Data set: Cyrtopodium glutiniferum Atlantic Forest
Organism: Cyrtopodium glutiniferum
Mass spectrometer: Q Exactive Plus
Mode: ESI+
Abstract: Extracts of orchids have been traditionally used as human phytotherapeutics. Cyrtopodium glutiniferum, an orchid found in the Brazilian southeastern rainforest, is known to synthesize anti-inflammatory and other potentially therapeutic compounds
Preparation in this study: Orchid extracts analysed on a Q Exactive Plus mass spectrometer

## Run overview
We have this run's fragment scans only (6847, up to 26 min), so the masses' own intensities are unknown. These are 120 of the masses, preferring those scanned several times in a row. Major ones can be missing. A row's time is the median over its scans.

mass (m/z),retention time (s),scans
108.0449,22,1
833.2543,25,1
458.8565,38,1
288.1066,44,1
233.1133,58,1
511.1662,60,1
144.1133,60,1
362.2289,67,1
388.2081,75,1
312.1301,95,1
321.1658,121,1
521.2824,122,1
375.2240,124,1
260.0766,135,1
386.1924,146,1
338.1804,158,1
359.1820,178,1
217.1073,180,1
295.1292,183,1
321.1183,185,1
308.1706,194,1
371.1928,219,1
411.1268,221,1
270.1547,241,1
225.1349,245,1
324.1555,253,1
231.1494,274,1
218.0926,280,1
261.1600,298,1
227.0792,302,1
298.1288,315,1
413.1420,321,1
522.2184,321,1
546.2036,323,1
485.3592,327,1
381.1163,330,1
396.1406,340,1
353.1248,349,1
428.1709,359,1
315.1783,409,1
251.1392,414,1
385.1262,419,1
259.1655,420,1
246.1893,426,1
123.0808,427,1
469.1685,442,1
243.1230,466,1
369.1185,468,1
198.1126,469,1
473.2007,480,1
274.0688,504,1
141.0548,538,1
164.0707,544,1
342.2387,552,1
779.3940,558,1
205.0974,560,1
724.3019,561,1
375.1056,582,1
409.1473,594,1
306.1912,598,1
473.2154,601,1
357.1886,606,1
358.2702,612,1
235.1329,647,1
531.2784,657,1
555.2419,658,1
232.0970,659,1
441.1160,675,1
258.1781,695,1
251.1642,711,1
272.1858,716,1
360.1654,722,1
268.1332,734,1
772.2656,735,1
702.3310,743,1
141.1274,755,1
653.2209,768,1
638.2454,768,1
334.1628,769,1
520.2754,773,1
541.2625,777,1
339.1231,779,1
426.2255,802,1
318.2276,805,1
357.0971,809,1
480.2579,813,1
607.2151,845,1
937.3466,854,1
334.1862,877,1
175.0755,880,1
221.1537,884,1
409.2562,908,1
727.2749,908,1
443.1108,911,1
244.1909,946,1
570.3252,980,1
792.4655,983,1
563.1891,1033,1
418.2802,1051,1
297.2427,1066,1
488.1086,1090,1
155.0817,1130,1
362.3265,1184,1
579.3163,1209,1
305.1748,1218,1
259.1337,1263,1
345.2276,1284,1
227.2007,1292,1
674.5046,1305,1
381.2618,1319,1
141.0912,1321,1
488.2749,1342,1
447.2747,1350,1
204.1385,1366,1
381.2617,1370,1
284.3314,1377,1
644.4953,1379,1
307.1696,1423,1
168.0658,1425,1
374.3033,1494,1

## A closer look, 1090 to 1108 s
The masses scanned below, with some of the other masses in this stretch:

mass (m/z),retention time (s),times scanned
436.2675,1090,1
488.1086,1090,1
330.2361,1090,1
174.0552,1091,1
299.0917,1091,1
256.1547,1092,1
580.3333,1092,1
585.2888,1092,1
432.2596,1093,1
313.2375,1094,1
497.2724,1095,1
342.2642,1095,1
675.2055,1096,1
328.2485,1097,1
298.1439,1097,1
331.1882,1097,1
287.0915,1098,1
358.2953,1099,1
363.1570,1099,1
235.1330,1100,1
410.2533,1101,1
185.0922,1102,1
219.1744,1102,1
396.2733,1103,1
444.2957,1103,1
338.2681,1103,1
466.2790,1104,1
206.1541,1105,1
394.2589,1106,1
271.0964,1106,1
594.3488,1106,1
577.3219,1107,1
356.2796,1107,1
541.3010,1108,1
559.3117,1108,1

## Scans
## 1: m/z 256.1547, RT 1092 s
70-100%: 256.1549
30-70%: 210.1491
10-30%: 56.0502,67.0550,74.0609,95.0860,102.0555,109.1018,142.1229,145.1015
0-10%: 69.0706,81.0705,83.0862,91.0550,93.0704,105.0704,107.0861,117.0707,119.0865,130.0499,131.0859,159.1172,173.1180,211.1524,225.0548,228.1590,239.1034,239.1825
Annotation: Ion formula C13H22NO4+; adduct and structure open. Likely class: Carboxylic acids and derivatives.
Assigned peaks:
56.0502 C3H6N+
67.0550 C5H7+
69.0706 C5H9+
74.0609 C3H8NO+
81.0705 C6H9+
83.0862 C6H11+
91.0550 C7H7+
93.0704 C7H9+
95.0860 C7H11+
102.0555 C4H8NO2+
105.0704 C8H9+
107.0861 C8H11+
109.1018 C8H13+
117.0707 C9H9+
119.0865 C9H11+
130.0499 C5H8NO3+
131.0859 C10H11+
142.1229 C8H16NO+
145.1015 C11H13+
159.1172 C12H15+
173.1180 C9H17O3+ (loss of C4H5NO)
210.1491 C12H20NO2+ (loss of CH2O2)
256.1549 C13H22NO4+ (precursor)

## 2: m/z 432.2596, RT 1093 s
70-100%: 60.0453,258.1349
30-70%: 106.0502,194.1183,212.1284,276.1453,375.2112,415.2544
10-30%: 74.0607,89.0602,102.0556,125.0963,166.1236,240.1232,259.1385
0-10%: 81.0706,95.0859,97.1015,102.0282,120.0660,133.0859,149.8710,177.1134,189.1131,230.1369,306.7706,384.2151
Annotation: C21H38NO8+; most likely C21H37NO8 as [M+H]+. No structure assigned.
Assigned peaks:
60.0453 C2H6NO+
74.0607 C3H8NO+
81.0706 C6H9+
89.0602 C4H9O2+
95.0859 C7H11+
97.1015 C7H13+
102.0556 C4H8NO2+
106.0502 C3H8NO3+
120.0660 C4H10NO3+
125.0963 C8H13O+
133.0859 C6H13O3+
166.1236 C10H16NO+
177.1134 C8H17O4+
189.1131 C9H17O4+
194.1183 C11H16NO2+
212.1284 C11H18NO3+
240.1232 C12H18NO4+
258.1349 C12H20NO5+
276.1453 C12H22NO6+

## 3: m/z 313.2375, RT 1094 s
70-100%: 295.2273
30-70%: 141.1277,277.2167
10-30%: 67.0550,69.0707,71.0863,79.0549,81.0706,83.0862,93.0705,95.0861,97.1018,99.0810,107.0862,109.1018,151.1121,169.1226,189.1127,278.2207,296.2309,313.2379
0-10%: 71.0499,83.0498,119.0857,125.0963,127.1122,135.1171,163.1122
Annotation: Level 3: related to FA 18:2;O, with +O (+15.9949 Da). 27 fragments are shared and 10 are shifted. Formula C18H32O4, [M+H]+. The link is tentative.
Assigned peaks:
67.0550 C5H7+
69.0707 C5H9+
71.0499 C4H7O+
71.0863 C5H11+
79.0549 C6H7+
81.0706 C6H9+
83.0498 C5H7O+
83.0862 C6H11+
93.0705 C7H9+
95.0861 C7H11+
97.1018 C7H13+
99.0810 C6H11O+
107.0862 C8H11+
109.1018 C8H13+
119.0857 C9H11+
125.0963 C8H13O+
127.1122 C8H15O+
135.1171 C10H15+
151.1121 C10H15O+
163.1122 C11H15O+
169.1226 C10H17O2+
277.2167 C18H29O2+ (loss of 2 H2O)
295.2273 C18H31O3+ (loss of H2O)
313.2379 C18H33O4+ (precursor)

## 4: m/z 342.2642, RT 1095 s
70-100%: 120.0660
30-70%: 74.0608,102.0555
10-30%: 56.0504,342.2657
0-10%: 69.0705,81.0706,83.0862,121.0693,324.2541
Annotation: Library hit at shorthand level: FA 15:1 amide of threonine | C19H35NO4 | [M+H]+.
Assigned peaks:
56.0504 C3H6N+
69.0705 C5H9+
74.0608 C3H8NO+
81.0706 C6H9+
83.0862 C6H11+
102.0555 C4H8NO2+
120.0660 C4H10NO3+
324.2541 C19H34NO3+ (loss of H2O)
342.2657 C19H36NO4+ (precursor)

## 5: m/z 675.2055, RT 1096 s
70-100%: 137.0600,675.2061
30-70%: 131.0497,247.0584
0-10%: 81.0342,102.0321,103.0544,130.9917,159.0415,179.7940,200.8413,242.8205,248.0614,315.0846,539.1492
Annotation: C34H36NaO13+; most likely C34H36O13 as [M+Na]+. No structure assigned. Another ion of the same compound would help confirm this.
Assigned peaks:
81.0342 C5H5O+
103.0544 C8H7+
131.0497 C9H7O+
137.0600 C8H9O2+
159.0415 C8H8NaO2+
247.0584 C11H12NaO5+
315.0846 C15H16NaO6+
675.2061 C34H36NaO13+ (precursor)

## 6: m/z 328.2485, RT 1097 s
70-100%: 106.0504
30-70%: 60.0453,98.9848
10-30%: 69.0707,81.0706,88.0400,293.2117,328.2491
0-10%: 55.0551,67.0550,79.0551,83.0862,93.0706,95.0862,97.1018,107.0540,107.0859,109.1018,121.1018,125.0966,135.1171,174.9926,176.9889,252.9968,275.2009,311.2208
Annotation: C18H34NO4+; most likely C18H33NO4 as [M+H]+. No structure assigned.
Assigned peaks:
60.0453 C2H6NO+
67.0550 C5H7+
69.0707 C5H9+
81.0706 C6H9+
83.0862 C6H11+
88.0400 C3H6NO2+
93.0706 C7H9+
95.0862 C7H11+
106.0504 C3H8NO3+
109.1018 C8H13+
121.1018 C9H13+
125.0966 C8H13O+
275.2009 C18H27O2+ (loss of 2 H2O + NH3)
293.2117 C18H29O3+ (loss of H2O + NH3)
328.2491 C18H34NO4+ (precursor)

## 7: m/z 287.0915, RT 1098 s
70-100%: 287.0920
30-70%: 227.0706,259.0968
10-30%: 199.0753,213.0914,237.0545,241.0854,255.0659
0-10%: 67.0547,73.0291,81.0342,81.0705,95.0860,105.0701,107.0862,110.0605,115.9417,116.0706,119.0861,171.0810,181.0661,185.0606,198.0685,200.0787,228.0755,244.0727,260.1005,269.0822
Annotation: Ion formula C16H15O5+; adduct and structure open.
Assigned peaks:
67.0547 C5H7+
73.0291 C3H5O2+
81.0342 C5H5O+
81.0705 C6H9+
105.0701 C8H9+
107.0862 C8H11+
119.0861 C9H11+
171.0810 C12H11O+
181.0661 C13H9O+
185.0606 C12H9O2+
199.0753 C13H11O2+ (loss of C3H4O3)
213.0914 C14H13O2+ (loss of C2H2O3)
227.0706 C14H11O3+ (loss of C2H4O2)
255.0659 C15H11O4+ (loss of CH4O)
259.0968 C15H15O4+ (loss of CO)
269.0822 C16H13O4+ (loss of H2O)
287.0920 C16H15O5+ (precursor)

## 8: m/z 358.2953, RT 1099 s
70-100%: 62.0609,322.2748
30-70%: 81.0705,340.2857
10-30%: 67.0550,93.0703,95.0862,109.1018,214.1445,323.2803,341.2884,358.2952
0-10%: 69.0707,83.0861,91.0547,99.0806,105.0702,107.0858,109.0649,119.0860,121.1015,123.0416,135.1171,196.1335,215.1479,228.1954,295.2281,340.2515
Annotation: Ion formula C20H40NO4+; adduct and structure open.
Assigned peaks:
62.0609 C2H8NO+
67.0550 C5H7+
69.0707 C5H9+
81.0705 C6H9+
83.0861 C6H11+
91.0547 C7H7+
93.0703 C7H9+
95.0862 C7H11+
105.0702 C8H9+
107.0858 C8H11+
109.0649 C7H9O+
109.1018 C8H13+
119.0860 C9H11+
135.1171 C10H15+
196.1335 C11H18NO2+
214.1445 C11H20NO3+
295.2281 C18H31O3+
322.2748 C20H36NO2+ (loss of 2 H2O)
340.2857 C20H38NO3+ (loss of H2O)
358.2952 C20H40NO4+ (precursor)

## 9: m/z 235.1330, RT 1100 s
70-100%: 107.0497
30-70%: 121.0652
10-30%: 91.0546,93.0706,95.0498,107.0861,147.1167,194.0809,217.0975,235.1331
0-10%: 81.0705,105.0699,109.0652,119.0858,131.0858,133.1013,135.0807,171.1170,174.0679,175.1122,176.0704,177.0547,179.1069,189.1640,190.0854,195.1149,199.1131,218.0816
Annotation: Ion formula C14H19O3+; adduct and structure open.
Assigned peaks:
81.0705 C6H9+
91.0546 C7H7+
93.0706 C7H9+
95.0498 C6H7O+
105.0699 C8H9+
107.0497 C7H7O+
107.0861 C8H11+
109.0652 C7H9O+
119.0858 C9H11+
121.0652 C8H9O+
131.0858 C10H11+
133.1013 C10H13+
135.0807 C9H11O+
147.1167 C11H15+ (loss of C3H4O3)
171.1170 C13H15+ (loss of CH2O2 + H2O)
175.1122 C12H15O+ (loss of C2H4O2)
177.0547 C10H9O3+ (loss of C4H10)
179.1069 C11H15O2+ (loss of C3H4O)
199.1131 C14H15O+ (loss of 2 H2O)
235.1331 C14H19O3+ (precursor)

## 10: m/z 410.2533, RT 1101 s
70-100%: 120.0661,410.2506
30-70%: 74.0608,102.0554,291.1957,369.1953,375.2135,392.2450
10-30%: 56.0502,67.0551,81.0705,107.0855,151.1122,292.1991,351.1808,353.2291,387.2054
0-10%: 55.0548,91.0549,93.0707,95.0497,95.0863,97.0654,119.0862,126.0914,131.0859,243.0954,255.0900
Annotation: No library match. No formula scored well. Mass differences fit H2O to 392.2450, C3H9N to 351.1808. By mass alone: 151.1122 C10H15O+, 131.0859 C10H11+, 126.0914 C7H12NO+, 120.0661 C4H10NO3+, 119.0862 C9H11+, 107.0855 C8H11+, 102.0554 C4H8NO2+, 97.0654 C6H9O+, 95.0863 C7H11+, 95.0497 C6H7O+, 93.0707 C7H9+, 91.0549 C7H7+, 81.0705 C6H9+, 74.0608 C3H8NO+, 56.0502 C3H6N+, 55.0548 C4H7+.

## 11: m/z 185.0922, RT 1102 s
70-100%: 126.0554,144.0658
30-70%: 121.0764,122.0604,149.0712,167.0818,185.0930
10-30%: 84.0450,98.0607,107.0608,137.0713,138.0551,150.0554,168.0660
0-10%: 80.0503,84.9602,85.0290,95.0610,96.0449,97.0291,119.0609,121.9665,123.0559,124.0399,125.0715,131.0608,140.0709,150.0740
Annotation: Ion formula C8H13N2O3+; adduct and structure open.
Assigned peaks:
80.0503 C5H6N+
84.0450 C4H6NO+
85.0290 C4H5O2+
95.0610 C5H7N2+ (loss of C3H6O3)
96.0449 C5H6NO+ (loss of C3H7NO2)
97.0291 C5H5O2+ (loss of C3H8N2O)
98.0607 C5H8NO+ (loss of C3H5NO2)
107.0608 C6H7N2+ (loss of C2H6O3)
119.0609 C7H7N2+
121.0764 C7H9N2+ (loss of CH2O2 + H2O)
122.0604 C7H8NO+ (loss of CH5NO2)
123.0559 C6H7N2O+ (loss of C2H6O2)
124.0399 C6H6NO2+ (loss of C2H7NO)
125.0715 C6H9N2O+ (loss of C2H4O2)
126.0554 C6H8NO2+ (loss of C2H5NO)
131.0608 C8H7N2+ (loss of 3 H2O)
137.0713 C7H9N2O+ (loss of CH4O2)
138.0551 C7H8NO2+ (loss of CH5NO)
140.0709 C7H10NO2+ (loss of CH3NO)
144.0658 C6H10NO3+ (loss of C2H3N)
149.0712 C8H9N2O+ (loss of 2 H2O)
150.0554 C8H8NO2+ (loss of H2O + NH3)
167.0818 C8H11N2O2+ (loss of H2O)
168.0660 C8H10NO3+ (loss of NH3)
185.0930 C8H13N2O3+ (precursor)

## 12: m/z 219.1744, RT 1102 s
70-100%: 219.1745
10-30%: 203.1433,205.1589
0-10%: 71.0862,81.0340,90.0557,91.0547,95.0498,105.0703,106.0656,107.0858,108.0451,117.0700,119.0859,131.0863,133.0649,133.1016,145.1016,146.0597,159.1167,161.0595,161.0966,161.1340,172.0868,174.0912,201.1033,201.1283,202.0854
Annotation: Ion formula C15H23O+; adduct and structure open.
Assigned peaks:
71.0862 C5H11+
81.0340 C5H5O+
91.0547 C7H7+
95.0498 C6H7O+
105.0703 C8H9+
107.0858 C8H11+
117.0700 C9H9+
119.0859 C9H11+
131.0863 C10H11+ (loss of C5H12O)
133.0649 C9H9O+ (loss of C6H14)
133.1016 C10H13+ (loss of C5H10O)
145.1016 C11H13+ (loss of C4H10O)
159.1167 C12H15+ (loss of C3H8O)
161.0966 C11H13O+ (loss of C4H10)
161.1340 C12H17+ (loss of C3H6O)
203.1433 C14H19O+ (loss of CH4)
205.1589 C14H21O+ (loss of CH2)
219.1745 C15H23O+ (precursor)
Ranked candidates for C15H24O2 [M+H-H2O]+:
3,5-Di-tert-butyl-4-hydroxybenzyl alcohol, CC(C)(C)c1cc(CO)cc(C(C)(C)C)c1O: 0.07
2,6-di-tert-butyl-4-methoxyphenol, COc1cc(C(C)(C)C)c(O)c(C(C)(C)C)c1: 0.04
none of these: 0.89

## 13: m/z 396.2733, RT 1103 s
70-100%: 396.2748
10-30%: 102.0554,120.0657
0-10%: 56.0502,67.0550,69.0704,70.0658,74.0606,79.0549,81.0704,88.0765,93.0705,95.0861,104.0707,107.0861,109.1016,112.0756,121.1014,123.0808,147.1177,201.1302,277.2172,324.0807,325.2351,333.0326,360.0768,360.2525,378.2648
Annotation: C22H38NO5+; most likely C22H37NO5 as [M+H]+. No structure assigned. Likely class: Carboxylic acids and derivatives.
Assigned peaks:
56.0502 C3H6N+
67.0550 C5H7+
69.0704 C5H9+
70.0658 C4H8N+
74.0606 C3H8NO+
79.0549 C6H7+
81.0704 C6H9+
88.0765 C4H10NO+
93.0705 C7H9+
95.0861 C7H11+
102.0554 C4H8NO2+
104.0707 C4H10NO2+
107.0861 C8H11+
109.1016 C8H13+
112.0756 C6H10NO+
120.0657 C4H10NO3+
121.1014 C9H13+
123.0808 C8H11O+
147.1177 C11H15+
277.2172 C18H29O2+
378.2648 C22H36NO4+ (loss of H2O)
396.2748 C22H38NO5+ (precursor)

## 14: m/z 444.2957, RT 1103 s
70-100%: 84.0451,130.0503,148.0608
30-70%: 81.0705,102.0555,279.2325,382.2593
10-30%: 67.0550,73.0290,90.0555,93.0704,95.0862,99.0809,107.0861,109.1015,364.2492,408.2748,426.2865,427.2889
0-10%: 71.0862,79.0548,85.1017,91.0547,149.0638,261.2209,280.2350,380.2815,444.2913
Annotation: Tentatively 2-(17-carboxyheptadecanoylamino)pentanedioic acid, O=C(O)CCCCCCCCCCCCCCCCC(=O)NC(CCC(=O)O)C(=O)O or a related isomer (C23H41NO7, [M+H]+). Likely class: Carboxylic acids and derivatives.
Assigned peaks:
67.0550 C5H7+
71.0862 C5H11+
73.0290 C3H5O2+
79.0548 C6H7+
81.0705 C6H9+
84.0451 C4H6NO+
85.1017 C6H13+
90.0555 C3H8NO2+
91.0547 C7H7+
93.0704 C7H9+
95.0862 C7H11+
99.0809 C6H11O+
102.0555 C4H8NO2+
107.0861 C8H11+
109.1015 C8H13+
130.0503 C5H8NO3+
148.0608 C5H10NO4+
279.2325 C18H31O2+
364.2492 C21H34NO4+
380.2815 C22H38NO4+ (loss of CH2O2 + H2O)
382.2593 C21H36NO5+ (loss of C2H6O2)
426.2865 C23H40NO6+ (loss of H2O)
Ranked candidates for C23H41NO7 [M+H]+:
2-(17-carboxyheptadecanoylamino)pentanedioic acid, O=C(O)CCCCCCCCCCCCCCCCC(=O)NC(CCC(=O)O)C(=O)O: 0.17
O=C(O)CCC(NC(=O)CCCCCCCC1OC1CCCCCCCCO)C(=O)O (in silico): 0.05
CCCCCCC(O)CC1OC1CCCCCCCC(=O)NC(CCC(=O)O)C(=O)O (in silico): 0.04
none of these: 0.74

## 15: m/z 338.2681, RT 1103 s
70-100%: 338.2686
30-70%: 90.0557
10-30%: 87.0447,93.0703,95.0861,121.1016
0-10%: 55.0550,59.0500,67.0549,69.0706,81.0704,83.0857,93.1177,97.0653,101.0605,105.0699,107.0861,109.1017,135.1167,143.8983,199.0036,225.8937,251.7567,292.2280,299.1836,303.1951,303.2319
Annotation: C20H35NO3, [M+H]+: FA 17:2 amide of alanine or an isomer (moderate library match).
Assigned peaks:
55.0550 C4H7+
67.0549 C5H7+
69.0706 C5H9+
81.0704 C6H9+
83.0857 C6H11+
90.0557 C3H8NO2+
93.0703 C7H9+
95.0861 C7H11+
97.0653 C6H9O+
105.0699 C8H9+
107.0861 C8H11+
109.1017 C8H13+
121.1016 C9H13+
135.1167 C10H15+
338.2686 C20H36NO3+ (precursor)

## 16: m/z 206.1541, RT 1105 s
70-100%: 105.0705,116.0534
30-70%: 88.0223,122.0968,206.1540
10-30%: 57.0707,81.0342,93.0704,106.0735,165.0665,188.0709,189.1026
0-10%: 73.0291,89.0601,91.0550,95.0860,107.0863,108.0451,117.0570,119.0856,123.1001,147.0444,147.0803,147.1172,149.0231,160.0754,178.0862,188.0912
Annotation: C13H20NO+; most likely C13H19NO as [M+H]+. No structure assigned.
Assigned peaks:
57.0707 C4H9+
81.0342 C5H5O+
91.0550 C7H7+
93.0704 C7H9+
95.0860 C7H11+
105.0705 C8H9+
107.0863 C8H11+ (loss of C5H9NO)
108.0451 C6H6NO+ (loss of C7H14)
119.0856 C9H11+ (loss of C4H9NO)
122.0968 C8H12N+ (loss of C5H8O)
147.0803 C10H11O+ (loss of C3H9N)
147.1172 C11H15+ (loss of C2H5NO)
206.1540 C13H20NO+ (precursor)

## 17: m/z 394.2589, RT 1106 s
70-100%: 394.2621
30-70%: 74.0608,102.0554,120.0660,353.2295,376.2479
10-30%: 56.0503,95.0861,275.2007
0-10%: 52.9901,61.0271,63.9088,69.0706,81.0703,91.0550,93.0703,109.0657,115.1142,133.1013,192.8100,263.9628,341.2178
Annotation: Ion formula C22H36NO5+; adduct and structure open.
Assigned peaks:
56.0503 C3H6N+
69.0706 C5H9+
74.0608 C3H8NO+
81.0703 C6H9+
91.0550 C7H7+
93.0703 C7H9+
95.0861 C7H11+
102.0554 C4H8NO2+
109.0657 C7H9O+
120.0660 C4H10NO3+
133.1013 C10H13+
275.2007 C18H27O2+
394.2621 C22H36NO5+ (precursor)

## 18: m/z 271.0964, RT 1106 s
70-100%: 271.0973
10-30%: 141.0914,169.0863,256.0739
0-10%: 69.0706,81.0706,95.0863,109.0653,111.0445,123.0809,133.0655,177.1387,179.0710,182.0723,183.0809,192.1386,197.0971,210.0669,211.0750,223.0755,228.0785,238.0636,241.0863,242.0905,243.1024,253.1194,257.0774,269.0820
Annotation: C16H15O4+; most likely C16H14O4 as [M+H]+. No structure assigned.
Assigned peaks:
69.0706 C5H9+
81.0706 C6H9+
109.0653 C7H9O+
111.0445 C6H7O2+
123.0809 C8H11O+
133.0655 C9H9O+
179.0710 C10H11O3+ (loss of C6H4O)
183.0809 C13H11O+ (loss of C3H4O3)
197.0971 C14H13O+ (loss of C2H2O3)
223.0755 C15H11O2+ (loss of CH4O2)
228.0785 C14H12O3+•
238.0636 C15H10O3+•
241.0863 C15H13O3+ (loss of CH2O)
243.1024 C15H15O3+ (loss of CO)
256.0739 C15H12O4+•
271.0973 C16H15O4+ (precursor)

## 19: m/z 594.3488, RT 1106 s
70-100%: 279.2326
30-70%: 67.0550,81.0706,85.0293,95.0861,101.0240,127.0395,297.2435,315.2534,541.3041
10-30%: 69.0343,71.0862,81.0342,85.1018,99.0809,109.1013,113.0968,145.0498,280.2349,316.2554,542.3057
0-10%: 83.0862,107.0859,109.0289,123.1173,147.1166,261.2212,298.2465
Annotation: C28H52NO12+; most likely C28H48O12 as [M+NH4]+. No structure assigned.
Assigned peaks:
67.0550 C5H7+
69.0343 C4H5O+
71.0862 C5H11+
81.0342 C5H5O+
81.0706 C6H9+
83.0862 C6H11+
85.0293 C4H5O2+
85.1018 C6H13+
95.0861 C7H11+
99.0809 C6H11O+
101.0240 C4H5O3+
107.0859 C8H11+
109.0289 C6H5O2+
109.1013 C8H13+
113.0968 C7H13O+
123.1173 C9H15+
127.0395 C6H7O3+
145.0498 C6H9O4+
147.1166 C11H15+
279.2326 C18H31O2+
297.2435 C18H33O3+
315.2534 C18H35O4+
541.3041 C28H45O10+ (loss of 2 H2O + NH3)

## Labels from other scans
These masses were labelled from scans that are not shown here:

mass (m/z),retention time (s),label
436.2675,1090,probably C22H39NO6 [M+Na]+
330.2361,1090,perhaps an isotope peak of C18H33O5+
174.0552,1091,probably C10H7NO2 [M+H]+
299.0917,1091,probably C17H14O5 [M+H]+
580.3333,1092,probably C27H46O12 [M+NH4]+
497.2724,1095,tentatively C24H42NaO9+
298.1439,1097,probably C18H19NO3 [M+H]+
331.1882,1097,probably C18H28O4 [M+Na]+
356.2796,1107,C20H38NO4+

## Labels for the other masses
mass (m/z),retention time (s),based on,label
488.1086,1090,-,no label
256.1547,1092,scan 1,C13H22NO4+
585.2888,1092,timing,probably [M+Na]+ of the molecule that gives 580.3333 (C27H46O12)
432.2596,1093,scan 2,probably C21H37NO8 [M+H]+
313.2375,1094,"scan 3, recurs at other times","probably C18H32O4 [M+H]+ (perhaps background, or a peak's tail)"
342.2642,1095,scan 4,"putatively FA 15:1 amide of threonine, C19H35NO4 [M+H]+"
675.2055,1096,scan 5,probably C34H36O13 [M+Na]+
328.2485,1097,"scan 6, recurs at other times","probably C18H33NO4 [M+H]+ (perhaps background, or a peak's tail)"
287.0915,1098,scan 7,C16H15O5+
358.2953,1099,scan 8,C20H40NO4+
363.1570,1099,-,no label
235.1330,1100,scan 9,C14H19O3+
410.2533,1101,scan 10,no label
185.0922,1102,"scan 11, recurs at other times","C8H13N2O3+ (perhaps background, or a peak's tail)"
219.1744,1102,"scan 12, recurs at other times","C15H23O+ (perhaps background, or a peak's tail)"
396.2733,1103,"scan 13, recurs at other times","probably C22H37NO5 [M+H]+ (perhaps background, or a peak's tail)"
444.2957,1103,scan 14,"tentatively 2-(17-carboxyheptadecanoylamino)pentanedioic acid or an isomer, C23H41NO7 [M+H]+"
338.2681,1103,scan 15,"tentatively FA 17:2 amide of alanine or an isomer, C20H35NO3 [M+H]+"
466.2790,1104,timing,probably [M+Na]+ of the molecule that gives 444.2957 (C23H41NO7)
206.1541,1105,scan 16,probably C13H19NO [M+H]+
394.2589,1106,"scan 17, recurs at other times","C22H36NO5+ (perhaps background, or a peak's tail)"
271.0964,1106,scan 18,probably C16H14O4 [M+H]+
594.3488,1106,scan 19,probably C28H48O12 [M+NH4]+
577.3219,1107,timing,probably [M+H]+ of the molecule that gives 594.3488 (C28H48O12)
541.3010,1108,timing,probably [M+H-2H2O]+ of the molecule that gives 594.3488 (C28H48O12)
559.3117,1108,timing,probably [M+H-H2O]+ of the molecule that gives 594.3488 (C28H48O12)

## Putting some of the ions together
- At 1092 s, 2 masses probably come from one molecule, C27H46O12: 580.3333 [M+NH4]+ and 585.2888 [M+Na]+.
- At 1103 s, 2 masses probably come from one molecule, tentatively 2-(17-carboxyheptadecanoylamino)pentanedioic acid or an isomer (C23H41NO7): 444.2957 [M+H]+ and 466.2790 [M+Na]+.
- At 1106 s, 4 masses probably come from one molecule, C28H48O12: 594.3488 [M+NH4]+, 577.3219 [M+H]+, 559.3117 [M+H-H2O]+ and 541.3010 [M+H-2H2O]+.